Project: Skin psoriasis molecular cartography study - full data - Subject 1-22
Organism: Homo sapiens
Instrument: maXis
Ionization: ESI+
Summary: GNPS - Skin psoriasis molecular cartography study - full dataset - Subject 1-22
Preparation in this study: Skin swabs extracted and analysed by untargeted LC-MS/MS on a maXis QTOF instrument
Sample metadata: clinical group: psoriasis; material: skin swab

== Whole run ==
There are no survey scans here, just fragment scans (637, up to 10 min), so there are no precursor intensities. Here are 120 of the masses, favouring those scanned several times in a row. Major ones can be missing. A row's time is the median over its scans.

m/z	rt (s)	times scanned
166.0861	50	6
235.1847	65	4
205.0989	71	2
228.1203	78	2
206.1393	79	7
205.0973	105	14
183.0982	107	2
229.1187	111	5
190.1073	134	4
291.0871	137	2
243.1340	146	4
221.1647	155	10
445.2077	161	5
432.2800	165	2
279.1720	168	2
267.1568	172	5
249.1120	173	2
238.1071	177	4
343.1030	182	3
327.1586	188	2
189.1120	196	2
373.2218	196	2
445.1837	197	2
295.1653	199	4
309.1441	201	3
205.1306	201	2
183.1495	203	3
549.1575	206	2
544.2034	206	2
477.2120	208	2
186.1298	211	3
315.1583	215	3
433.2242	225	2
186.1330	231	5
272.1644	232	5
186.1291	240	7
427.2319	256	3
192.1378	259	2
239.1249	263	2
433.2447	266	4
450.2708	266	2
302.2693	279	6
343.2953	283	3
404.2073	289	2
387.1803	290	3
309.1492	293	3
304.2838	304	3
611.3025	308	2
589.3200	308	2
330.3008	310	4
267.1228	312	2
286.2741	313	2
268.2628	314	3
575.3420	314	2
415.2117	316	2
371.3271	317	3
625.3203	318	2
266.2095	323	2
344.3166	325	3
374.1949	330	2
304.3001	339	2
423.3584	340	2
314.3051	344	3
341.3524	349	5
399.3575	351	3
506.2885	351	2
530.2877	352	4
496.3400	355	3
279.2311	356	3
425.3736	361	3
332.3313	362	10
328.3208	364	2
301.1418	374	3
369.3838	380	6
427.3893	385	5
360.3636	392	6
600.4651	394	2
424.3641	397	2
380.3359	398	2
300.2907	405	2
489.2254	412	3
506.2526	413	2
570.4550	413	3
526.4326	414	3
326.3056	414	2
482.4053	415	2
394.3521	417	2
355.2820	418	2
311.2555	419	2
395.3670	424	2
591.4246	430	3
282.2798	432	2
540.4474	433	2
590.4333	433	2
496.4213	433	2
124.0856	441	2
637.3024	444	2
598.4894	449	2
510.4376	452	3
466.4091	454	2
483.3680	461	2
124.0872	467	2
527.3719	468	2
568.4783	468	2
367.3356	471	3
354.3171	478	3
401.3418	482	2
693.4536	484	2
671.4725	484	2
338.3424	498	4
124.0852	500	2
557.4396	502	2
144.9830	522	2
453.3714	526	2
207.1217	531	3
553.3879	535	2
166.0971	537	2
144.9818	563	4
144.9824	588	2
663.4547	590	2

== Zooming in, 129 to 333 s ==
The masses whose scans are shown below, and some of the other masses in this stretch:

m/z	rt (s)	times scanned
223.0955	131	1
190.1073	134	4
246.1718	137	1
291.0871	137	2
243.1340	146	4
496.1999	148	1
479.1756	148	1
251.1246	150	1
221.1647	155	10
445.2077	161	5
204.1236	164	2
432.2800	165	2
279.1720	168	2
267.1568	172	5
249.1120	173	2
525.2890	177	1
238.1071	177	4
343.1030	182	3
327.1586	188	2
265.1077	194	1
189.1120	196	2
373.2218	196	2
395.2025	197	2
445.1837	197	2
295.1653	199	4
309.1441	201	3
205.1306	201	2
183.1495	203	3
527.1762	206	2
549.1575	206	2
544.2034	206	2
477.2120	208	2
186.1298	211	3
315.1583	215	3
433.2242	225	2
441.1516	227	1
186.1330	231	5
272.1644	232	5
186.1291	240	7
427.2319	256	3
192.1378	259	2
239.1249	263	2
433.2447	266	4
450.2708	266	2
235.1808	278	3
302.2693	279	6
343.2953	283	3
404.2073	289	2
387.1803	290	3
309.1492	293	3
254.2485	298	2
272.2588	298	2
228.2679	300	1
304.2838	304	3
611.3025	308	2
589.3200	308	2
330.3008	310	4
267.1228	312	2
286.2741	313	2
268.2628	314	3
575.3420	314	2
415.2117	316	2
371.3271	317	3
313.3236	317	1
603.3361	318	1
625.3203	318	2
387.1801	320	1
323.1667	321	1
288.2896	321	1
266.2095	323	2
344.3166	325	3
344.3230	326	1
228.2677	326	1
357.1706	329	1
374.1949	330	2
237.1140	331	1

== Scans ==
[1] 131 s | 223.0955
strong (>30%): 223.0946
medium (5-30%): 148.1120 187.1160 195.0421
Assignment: Tentative composition C12H15O4+. This scan alone may not settle the call.

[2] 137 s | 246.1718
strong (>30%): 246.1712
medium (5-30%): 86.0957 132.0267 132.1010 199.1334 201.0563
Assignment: Tentative composition C12H24NO4+. This scan alone may not settle the call. Estimated probability 0.79.

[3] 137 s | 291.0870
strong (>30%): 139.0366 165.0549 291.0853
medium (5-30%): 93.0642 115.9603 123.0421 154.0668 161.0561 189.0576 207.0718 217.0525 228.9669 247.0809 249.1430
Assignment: C15H15O6+; most likely C15H14O6 as [M+H]+. No structure assigned. Much of the strong signal is not assigned to this ion.

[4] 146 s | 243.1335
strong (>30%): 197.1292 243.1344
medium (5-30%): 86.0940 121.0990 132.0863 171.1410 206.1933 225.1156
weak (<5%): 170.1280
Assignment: C11H19N2O4+; most likely C11H18N2O4 as [M+H]+. No structure assigned. Estimated probability 0.80.

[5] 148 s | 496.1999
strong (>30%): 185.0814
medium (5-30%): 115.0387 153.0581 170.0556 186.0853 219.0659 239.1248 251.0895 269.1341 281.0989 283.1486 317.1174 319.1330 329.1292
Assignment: [M+NH4]+ of C20H30O13; a weak lead is COc1cc(OC2OC(COC3OCC(O)C(O)C3O)C(O)C(O)C2O)cc(OC)c1OC or something close to it. Estimated probability 0.58.

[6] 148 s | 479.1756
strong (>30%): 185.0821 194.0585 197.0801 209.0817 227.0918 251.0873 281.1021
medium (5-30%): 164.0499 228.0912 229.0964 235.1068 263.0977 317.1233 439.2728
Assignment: [M+H]+ of C20H30O13; probably Kelampayoside A, COc1cc(OC2OC(COC3OCC(O)(CO)C3O)C(O)C(O)C2O)cc(OC)c1OC or a near isomer. Estimated probability 0.82.
Candidates for C20H30O13 [M+H]+, with the chance of each:
  Kelampayoside A, COc1cc(OC2OC(COC3OCC(O)(CO)C3O)C(O)C(O)C2O)cc(OC)c1OC 0.22
  COc1cc(OC2OC(COC3OCC(O)C(O)C3O)C(O)C(O)C2O)cc(OC)c1OC 0.03
  not listed 0.75

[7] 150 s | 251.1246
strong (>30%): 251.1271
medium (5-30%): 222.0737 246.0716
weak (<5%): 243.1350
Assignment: Tentative composition C12H20NaO4+.

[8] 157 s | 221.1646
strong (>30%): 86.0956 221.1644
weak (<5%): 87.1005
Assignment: C13H21N2O+; most likely C13H20N2O as [M+H]+. No structure assigned. Estimated probability 0.94.
Candidates for C13H20N2O [M+H]+, with the chance of each:
  prilocaine, CCCNC(C)C(=O)Nc1ccccc1C 0.16
  CCN(C)C(C)C(=O)Nc1ccccc1C (in silico) 0.03
  not listed 0.81

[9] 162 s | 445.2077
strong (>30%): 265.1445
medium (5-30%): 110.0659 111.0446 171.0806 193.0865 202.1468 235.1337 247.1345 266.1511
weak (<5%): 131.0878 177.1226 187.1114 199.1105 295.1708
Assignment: Level 3: C21H32O10 | [M+H]+ | C1C(OC2OC(CO)C(O)C(O)C2O)CC2(C)OCC1(C)C2(O)C=CC(C)=CC(=O)O or isomer

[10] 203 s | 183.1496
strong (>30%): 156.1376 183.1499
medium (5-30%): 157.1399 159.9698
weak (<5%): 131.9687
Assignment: C10H19N2O+; most likely C10H18N2O as [M+H]+. No structure assigned. Estimated probability 0.99.

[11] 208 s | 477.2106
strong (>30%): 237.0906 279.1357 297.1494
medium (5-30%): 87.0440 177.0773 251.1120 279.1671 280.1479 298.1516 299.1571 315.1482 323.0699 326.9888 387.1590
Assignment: Composition C25H33O9+; not identified further. Estimated probability 0.95.

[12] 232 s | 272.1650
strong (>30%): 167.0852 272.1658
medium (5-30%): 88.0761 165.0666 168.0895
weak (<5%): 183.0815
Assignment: C17H21NO2, seen as [M+H]+; assigned to Diphenhydramine-N-oxide, C[N+](C)([O-])CCOC(c1ccccc1)c1ccccc1. Estimated probability 0.92. Class: Benzene and substituted derivatives.
Candidates for C17H21NO2 [M+H]+, with the chance of each:
  Diphenhydramine-N-oxide, C[N+](C)([O-])CCOC(c1ccccc1)c1ccccc1 0.92
  not listed 0.08

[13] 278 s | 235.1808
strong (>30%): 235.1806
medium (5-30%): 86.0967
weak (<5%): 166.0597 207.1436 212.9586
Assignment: C14H23N2O+; most likely C14H22N2O as [M+H]+. No structure assigned. Estimated probability 0.92.

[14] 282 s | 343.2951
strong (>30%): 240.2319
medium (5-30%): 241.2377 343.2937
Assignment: Composition C19H39N2O3+; not identified further. Estimated probability 1.00.

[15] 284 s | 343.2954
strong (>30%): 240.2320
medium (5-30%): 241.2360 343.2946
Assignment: Composition C19H39N2O3+; not identified further. Estimated probability 1.00.

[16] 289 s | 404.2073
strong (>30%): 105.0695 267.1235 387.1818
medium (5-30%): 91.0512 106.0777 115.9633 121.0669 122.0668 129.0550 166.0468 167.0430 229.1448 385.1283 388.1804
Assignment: C22H30NO6+; most likely C22H26O6 as [M+NH4]+. No structure assigned. Estimated probability 0.92.
Candidates for C22H26O6 [M+NH4]+, with the chance of each:
  Cc1ccc(C2OC3COC(c4ccc(C)cc4)OC3C(C(O)CO)O2)cc1 0.47
  CC1(c2ccccc2)OC2COC(C)(c3ccccc3)OC2C(C(O)CO)O1 0.05
  Cc1ccc(C2OCC(C3OC(c4ccc(C)cc4)OC3C(O)CO)O2)cc1 0.05
  Cc1ccc(C2OCC(C(O)C(O)C3COC(c4ccc(C)cc4)O3)O2)cc1 0.04
  Cc1ccccc1C1OC2COC(c3ccccc3C)OC2C(C(O)CO)O1 0.03
  not listed 0.36

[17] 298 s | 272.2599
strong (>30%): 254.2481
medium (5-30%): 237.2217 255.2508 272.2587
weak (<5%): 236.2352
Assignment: C16H34NO2+; most likely C16H33NO2 as [M+H]+. No structure assigned. Estimated probability 0.97.

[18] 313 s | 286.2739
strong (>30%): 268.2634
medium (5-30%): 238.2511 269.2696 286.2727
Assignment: Composition C17H36NO2+; not identified further. Estimated probability 1.00.

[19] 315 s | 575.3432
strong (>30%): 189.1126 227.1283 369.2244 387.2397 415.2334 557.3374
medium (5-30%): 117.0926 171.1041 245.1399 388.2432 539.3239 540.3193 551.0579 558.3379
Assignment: C29H51O11+; most likely C29H50O11 as [M+H]+. No structure assigned. Estimated probability 0.91.

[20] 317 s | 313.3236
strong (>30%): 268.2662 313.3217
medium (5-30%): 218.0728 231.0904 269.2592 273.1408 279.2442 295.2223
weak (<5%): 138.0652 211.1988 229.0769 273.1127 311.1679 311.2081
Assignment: Tentative composition C19H41N2O+. This scan alone may not settle the call.

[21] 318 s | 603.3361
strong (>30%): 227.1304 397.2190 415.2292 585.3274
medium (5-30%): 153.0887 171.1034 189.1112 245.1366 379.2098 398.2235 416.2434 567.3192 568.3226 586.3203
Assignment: Tentative composition C30H51O12+.

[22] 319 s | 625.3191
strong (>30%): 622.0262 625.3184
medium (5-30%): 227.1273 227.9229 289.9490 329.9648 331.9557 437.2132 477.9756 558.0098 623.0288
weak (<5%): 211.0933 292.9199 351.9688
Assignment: Tentative composition C30H50NaO12+. This scan alone may not settle the call.

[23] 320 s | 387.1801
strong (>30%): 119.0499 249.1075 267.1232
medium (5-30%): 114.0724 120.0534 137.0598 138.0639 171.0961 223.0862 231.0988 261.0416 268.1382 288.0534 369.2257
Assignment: [M+H]+ of C22H26O6; best candidate, uncertain: Cc1ccc(C2OCC(C(O)C(O)C3COC(c4ccc(C)cc4)O3)O2)cc1. Estimated probability 0.56.
Candidates for C22H26O6 [M+H]+, with the chance of each:
  Cc1ccc(C2OCC(C(O)C(O)C3COC(c4ccc(C)cc4)O3)O2)cc1 0.56
  O=C(Cc1ccccc1)c1ccc2c(c1)OCCOCCOCCOCCO2 0.04
  not listed 0.40

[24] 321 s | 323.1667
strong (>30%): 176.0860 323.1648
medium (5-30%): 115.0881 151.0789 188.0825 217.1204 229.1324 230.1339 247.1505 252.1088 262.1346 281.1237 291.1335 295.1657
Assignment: Tentative composition C21H23O3+. This scan alone may not settle the call.

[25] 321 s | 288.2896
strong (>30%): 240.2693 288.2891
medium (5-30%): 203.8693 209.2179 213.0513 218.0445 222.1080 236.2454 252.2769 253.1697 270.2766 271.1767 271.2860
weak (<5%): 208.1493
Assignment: Composition C17H38NO2+; not identified further.

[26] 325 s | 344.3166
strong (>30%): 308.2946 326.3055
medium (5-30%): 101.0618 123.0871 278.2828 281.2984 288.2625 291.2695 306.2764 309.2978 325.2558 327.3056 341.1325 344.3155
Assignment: Composition C20H42NO3+; not identified further. This scan alone may not settle the call. Estimated probability 0.98.

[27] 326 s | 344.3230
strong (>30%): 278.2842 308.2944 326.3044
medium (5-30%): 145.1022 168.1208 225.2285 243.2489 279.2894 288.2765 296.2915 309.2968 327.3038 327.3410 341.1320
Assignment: Not annotated.

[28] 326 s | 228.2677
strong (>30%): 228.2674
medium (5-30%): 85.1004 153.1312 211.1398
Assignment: Composition C15H34N+; not identified further.

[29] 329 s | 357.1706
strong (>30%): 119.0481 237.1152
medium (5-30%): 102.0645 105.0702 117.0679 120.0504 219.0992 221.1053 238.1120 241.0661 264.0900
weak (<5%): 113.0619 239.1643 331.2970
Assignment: Tentative composition C21H25O5+. This scan alone may not settle the call. Estimated probability 0.78.

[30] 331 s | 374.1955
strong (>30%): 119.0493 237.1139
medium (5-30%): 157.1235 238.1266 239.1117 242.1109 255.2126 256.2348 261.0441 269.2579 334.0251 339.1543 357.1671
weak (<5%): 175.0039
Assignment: Tentative composition C21H28NO5+. Estimated probability 0.61.

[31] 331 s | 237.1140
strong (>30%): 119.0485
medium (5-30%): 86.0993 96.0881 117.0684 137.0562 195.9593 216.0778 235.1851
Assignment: C13H17O4+; most likely C13H16O4 as [M+H]+. No structure assigned. This scan alone may not settle the call. Estimated probability 0.73.

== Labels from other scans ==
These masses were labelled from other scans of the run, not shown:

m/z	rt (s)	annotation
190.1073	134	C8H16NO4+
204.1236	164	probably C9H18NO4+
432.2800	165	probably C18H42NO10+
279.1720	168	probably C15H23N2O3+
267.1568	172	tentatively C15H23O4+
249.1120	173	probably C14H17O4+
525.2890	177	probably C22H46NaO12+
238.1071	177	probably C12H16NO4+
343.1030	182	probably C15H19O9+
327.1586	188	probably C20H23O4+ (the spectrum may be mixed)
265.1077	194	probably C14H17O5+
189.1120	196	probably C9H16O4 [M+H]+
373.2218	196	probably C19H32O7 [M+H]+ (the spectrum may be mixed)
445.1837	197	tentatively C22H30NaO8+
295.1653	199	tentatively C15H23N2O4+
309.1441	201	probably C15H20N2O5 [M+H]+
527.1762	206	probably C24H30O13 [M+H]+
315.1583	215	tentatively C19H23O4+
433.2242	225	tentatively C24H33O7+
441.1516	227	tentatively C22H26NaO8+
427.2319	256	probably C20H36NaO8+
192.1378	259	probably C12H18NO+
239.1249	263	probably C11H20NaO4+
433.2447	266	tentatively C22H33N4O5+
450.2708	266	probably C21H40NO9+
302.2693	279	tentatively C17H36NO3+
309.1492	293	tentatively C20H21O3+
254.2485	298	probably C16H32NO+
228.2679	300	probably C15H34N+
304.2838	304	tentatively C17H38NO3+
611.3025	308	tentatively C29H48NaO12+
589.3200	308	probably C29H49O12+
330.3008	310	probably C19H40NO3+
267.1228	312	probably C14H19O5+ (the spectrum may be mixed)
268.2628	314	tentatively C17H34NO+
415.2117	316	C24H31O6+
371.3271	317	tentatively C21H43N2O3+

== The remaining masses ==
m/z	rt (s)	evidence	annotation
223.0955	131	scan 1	tentatively C12H15O4+
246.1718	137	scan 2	tentatively C12H24NO4+
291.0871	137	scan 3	probably C15H14O6 [M+H]+ (the spectrum may be mixed)
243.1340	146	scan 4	probably C11H18N2O4 [M+H]+
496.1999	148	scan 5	tentatively COc1cc(OC2OC(COC3OCC(O)C(O)C3O)C(O)C(O)C2O)cc(OC)c1OC or an isomer, C20H30O13 [M+NH4]+
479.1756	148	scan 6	likely Kelampayoside A or an isomer, C20H30O13 [M+H]+
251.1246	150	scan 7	tentatively C12H20NaO4+
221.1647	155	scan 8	probably C13H20N2O [M+H]+
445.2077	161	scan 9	tentatively CC(C=CC1(O)C2(C)COC1(C)CC(OC1OC(CO)C(O)C(O)C1O)C2)=CC(=O)O or an isomer, C21H32O10 [M+H]+
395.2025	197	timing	probably [M+Na]+ of the molecule that gives 373.2218 (C19H32O7)
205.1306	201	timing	probably [M+Na]+ of the molecule that gives 183.1495 (C10H18N2O)
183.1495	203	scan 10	probably C10H18N2O [M+H]+
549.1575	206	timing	probably [M+Na]+ of the molecule that gives 527.1762 (C24H30O13)
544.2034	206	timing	probably [M+NH4]+ of the molecule that gives 527.1762 (C24H30O13)
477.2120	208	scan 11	C25H33O9+
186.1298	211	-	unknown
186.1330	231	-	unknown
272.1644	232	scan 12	Diphenhydramine-N-oxide, C17H21NO2 [M+H]+
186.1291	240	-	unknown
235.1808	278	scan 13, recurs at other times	probably C14H22N2O [M+H]+ (perhaps background, or a peak's tail)
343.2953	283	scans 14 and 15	C19H39N2O3+
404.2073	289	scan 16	probably C22H26O6 [M+NH4]+
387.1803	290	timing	probably [M+H]+ of the molecule that gives 404.2073 (C22H26O6)
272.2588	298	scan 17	probably C16H33NO2 [M+H]+
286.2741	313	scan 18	C17H36NO2+
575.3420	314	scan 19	probably C29H50O11 [M+H]+
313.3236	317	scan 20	tentatively C19H41N2O+
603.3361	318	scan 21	tentatively C30H51O12+
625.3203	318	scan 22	tentatively C30H50NaO12+
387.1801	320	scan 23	tentatively Cc1ccc(C2OCC(C(O)C(O)C3COC(c4ccc(C)cc4)O3)O2)cc1, C22H26O6 [M+H]+
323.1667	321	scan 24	tentatively C21H23O3+
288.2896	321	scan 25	probably C17H38NO2+
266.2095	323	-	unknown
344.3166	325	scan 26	probably C20H42NO3+
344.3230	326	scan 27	unknown
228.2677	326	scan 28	probably C15H34N+
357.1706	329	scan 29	tentatively C21H25O5+
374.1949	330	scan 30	tentatively C21H28NO5+
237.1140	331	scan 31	probably C13H16O4 [M+H]+

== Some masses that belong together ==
- At 196 s, 2 masses probably come from one molecule, C19H32O7: 373.2218 [M+H]+ and 395.2025 [M+Na]+.
- At 203 s, 2 masses probably come from one molecule, C10H18N2O: 183.1495 [M+H]+ and 205.1306 [M+Na]+.
- At 206 s, 3 masses probably come from one molecule, C24H30O13: 527.1762 [M+H]+, 549.1575 [M+Na]+ and 544.2034 [M+NH4]+.
- At 289 s, 2 masses probably come from one molecule, C22H26O6: 404.2073 [M+NH4]+ and 387.1803 [M+H]+.